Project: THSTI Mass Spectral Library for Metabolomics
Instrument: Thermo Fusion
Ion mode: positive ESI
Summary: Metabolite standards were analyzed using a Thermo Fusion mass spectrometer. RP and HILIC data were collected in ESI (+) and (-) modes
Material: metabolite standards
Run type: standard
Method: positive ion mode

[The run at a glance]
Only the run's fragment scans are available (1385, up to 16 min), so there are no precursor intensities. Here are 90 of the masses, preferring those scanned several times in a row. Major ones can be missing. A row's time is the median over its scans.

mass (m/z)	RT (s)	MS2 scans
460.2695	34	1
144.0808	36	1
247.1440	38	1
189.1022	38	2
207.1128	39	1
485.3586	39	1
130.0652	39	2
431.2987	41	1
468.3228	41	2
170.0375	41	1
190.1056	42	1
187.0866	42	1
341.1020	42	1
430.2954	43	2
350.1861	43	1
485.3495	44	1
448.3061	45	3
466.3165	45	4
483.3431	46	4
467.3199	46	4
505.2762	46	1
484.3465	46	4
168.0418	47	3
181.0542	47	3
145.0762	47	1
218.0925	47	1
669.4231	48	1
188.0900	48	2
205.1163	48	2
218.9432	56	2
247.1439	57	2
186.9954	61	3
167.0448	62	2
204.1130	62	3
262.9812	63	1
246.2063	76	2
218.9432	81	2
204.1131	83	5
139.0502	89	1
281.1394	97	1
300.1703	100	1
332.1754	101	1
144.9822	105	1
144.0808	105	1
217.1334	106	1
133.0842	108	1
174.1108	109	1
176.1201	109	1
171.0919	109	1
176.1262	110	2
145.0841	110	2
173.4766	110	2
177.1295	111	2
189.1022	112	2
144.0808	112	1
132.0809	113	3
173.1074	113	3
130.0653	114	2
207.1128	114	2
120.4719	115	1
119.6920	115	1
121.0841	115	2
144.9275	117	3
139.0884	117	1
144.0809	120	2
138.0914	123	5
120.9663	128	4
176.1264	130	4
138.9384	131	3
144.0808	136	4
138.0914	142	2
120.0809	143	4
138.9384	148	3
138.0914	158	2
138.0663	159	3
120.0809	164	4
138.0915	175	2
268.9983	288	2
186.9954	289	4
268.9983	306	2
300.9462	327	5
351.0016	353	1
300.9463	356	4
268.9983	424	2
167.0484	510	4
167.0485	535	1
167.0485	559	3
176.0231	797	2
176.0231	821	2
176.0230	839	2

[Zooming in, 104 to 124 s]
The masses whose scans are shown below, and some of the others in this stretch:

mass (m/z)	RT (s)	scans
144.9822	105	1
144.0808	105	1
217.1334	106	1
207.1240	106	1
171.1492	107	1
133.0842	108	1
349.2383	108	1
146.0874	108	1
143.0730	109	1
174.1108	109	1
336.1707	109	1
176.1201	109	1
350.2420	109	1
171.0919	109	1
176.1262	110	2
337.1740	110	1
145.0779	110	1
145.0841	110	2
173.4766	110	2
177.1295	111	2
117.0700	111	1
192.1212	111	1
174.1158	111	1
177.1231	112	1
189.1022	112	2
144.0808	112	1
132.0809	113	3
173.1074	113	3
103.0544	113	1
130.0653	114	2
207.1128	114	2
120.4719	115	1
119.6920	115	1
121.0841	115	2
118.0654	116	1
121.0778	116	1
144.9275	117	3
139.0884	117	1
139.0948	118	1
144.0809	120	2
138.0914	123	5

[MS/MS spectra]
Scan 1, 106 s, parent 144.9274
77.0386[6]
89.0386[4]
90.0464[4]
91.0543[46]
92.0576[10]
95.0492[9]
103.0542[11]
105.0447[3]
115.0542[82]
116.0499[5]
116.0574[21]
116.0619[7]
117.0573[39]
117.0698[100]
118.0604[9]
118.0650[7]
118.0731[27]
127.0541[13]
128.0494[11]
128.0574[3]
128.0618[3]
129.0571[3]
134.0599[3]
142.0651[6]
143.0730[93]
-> Not annotated.

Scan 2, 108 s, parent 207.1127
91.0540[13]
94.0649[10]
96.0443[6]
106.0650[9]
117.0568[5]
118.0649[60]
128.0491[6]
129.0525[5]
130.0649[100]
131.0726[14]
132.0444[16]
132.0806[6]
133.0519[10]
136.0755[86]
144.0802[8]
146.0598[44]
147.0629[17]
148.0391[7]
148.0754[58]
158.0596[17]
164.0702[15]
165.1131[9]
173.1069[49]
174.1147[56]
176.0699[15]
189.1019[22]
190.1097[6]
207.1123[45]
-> The ion is C11H15N2O2+.
Peaks: m/z 91.0540 C7H7+; m/z 94.0649 C6H8N+; m/z 96.0443 C5H6NO+; m/z 106.0650 C7H8N+; m/z 118.0649 C8H8N+; m/z 128.0491 C9H6N+; m/z 130.0649 C9H8N+; m/z 131.0726 C9H9N+•; m/z 132.0444 C8H6NO+; m/z 132.0806 C9H10N+; m/z 133.0519 C8H7NO+•; m/z 136.0755 C8H10NO+; m/z 144.0802 C10H10N+; m/z 146.0598 C9H8NO+; m/z 148.0391 C8H6NO2+; m/z 148.0754 C9H10NO+; m/z 158.0596 C10H8NO+; m/z 164.0702 C9H10NO2+; m/z 176.0699 C10H10NO2+; m/z 189.1019 C11H13N2O+; m/z 207.1123 C11H15N2O2+ precursor

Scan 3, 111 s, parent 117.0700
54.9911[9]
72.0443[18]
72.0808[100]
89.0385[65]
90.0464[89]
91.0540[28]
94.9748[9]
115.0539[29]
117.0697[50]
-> The ion is C9H9+.
Peaks: m/z 89.0385 C7H5+; m/z 90.0464 C7H6+•; m/z 91.0540 C7H7+; m/z 117.0697 C9H9+ precursor

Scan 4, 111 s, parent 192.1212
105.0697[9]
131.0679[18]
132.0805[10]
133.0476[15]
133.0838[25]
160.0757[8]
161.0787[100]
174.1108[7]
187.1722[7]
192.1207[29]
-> Precursor loses CH5N to 161.0787, C3H9N to 133.0476.

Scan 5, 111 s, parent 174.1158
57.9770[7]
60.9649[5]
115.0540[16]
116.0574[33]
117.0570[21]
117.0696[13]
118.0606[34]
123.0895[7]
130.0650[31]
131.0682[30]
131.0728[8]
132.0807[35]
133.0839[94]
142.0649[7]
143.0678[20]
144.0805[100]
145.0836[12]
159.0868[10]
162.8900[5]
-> By mass alone: 144.0805 C10H10N+, 132.0807 C9H10N+, 130.0650 C9H8N+, 117.0696 C9H9+, 115.0540 C9H7+. Often a marker: 130.0650 (indole methylene); isomers are possible.

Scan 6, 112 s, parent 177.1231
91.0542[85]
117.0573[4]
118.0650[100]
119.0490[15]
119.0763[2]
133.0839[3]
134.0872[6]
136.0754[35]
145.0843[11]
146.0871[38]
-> Not annotated.

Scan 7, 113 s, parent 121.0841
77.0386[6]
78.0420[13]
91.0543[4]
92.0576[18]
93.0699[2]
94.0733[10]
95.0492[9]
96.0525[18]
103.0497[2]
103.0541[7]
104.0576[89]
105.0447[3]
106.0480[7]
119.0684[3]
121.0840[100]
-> The ion is C8H10N+. What was isolated is the M+1 isotope of that ion.

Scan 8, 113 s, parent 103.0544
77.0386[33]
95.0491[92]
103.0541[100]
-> Best ion formula, uncertain: C8H7+. Possibly formed in the source.

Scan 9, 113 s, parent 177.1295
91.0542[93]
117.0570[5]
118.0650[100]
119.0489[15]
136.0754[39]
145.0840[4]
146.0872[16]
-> Precursor loses CH5N to 146.0872.

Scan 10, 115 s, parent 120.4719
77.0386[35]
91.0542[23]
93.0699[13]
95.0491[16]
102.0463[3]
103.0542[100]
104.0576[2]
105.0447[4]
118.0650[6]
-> Unassigned.

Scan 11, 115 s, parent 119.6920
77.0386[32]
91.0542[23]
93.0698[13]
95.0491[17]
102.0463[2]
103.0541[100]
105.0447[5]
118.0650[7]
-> Not annotated.

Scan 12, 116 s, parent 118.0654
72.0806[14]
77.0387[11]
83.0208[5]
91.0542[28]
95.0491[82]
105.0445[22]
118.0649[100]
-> Best ion formula, uncertain: C8H8N+. Another ion of the same compound would help confirm this.

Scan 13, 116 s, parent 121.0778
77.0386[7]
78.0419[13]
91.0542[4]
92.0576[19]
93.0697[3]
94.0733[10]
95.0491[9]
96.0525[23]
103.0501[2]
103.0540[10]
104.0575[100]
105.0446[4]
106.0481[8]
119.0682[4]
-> By mass alone: 77.0386 C6H5+.

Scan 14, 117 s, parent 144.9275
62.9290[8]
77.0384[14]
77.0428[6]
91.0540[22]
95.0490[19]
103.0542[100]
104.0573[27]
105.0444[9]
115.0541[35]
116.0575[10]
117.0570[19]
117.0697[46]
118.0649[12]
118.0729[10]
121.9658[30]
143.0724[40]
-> No annotation.

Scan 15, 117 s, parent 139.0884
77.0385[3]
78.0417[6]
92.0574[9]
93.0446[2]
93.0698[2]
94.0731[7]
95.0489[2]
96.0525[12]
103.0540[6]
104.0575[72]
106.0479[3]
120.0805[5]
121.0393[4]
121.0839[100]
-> Unassigned.

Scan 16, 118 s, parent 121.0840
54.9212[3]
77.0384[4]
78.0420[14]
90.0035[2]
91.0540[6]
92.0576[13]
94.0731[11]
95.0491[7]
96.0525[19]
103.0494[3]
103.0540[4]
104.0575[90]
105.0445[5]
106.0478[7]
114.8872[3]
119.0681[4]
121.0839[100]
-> The ion is C8H10N+. What was isolated is the M+1 isotope of that ion.

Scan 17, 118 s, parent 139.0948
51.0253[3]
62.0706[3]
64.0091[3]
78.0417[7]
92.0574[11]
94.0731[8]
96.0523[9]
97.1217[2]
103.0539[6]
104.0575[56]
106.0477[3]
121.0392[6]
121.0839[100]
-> The ion is C8H12NO+. What was isolated is the M+1 isotope of that ion.

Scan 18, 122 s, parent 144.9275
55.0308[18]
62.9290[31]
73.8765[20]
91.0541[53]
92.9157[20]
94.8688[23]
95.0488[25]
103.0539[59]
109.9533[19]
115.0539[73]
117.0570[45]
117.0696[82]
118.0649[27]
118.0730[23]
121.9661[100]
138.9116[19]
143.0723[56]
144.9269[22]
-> Unknown.

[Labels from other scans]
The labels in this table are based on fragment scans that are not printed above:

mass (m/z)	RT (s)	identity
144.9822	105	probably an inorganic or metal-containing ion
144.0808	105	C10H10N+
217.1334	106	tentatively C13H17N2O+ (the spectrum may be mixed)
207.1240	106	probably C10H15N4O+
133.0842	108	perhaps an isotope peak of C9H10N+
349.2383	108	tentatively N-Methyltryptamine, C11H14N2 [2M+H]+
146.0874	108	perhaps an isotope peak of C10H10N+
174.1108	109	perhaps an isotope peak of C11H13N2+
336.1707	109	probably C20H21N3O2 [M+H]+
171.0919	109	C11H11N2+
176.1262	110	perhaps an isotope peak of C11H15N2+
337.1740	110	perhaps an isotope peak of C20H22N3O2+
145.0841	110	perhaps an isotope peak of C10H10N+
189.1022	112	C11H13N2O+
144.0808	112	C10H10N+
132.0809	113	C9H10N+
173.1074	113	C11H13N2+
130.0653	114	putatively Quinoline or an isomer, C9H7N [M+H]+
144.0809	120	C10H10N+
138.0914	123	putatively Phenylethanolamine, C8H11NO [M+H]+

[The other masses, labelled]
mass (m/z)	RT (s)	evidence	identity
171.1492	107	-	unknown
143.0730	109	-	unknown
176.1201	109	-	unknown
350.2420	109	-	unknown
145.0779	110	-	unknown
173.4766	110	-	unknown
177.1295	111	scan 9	unknown
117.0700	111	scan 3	C9H9+
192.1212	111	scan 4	unknown
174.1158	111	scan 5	unknown
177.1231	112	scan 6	unknown
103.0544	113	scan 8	tentatively C8H7+
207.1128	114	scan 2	C11H15N2O2+
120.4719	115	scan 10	unknown
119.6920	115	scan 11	unknown
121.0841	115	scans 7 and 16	perhaps an isotope peak of C8H10N+
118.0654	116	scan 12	tentatively C8H8N+
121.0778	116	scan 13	unknown
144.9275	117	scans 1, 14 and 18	unknown
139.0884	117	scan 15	unknown
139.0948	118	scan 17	perhaps an isotope peak of C8H12NO+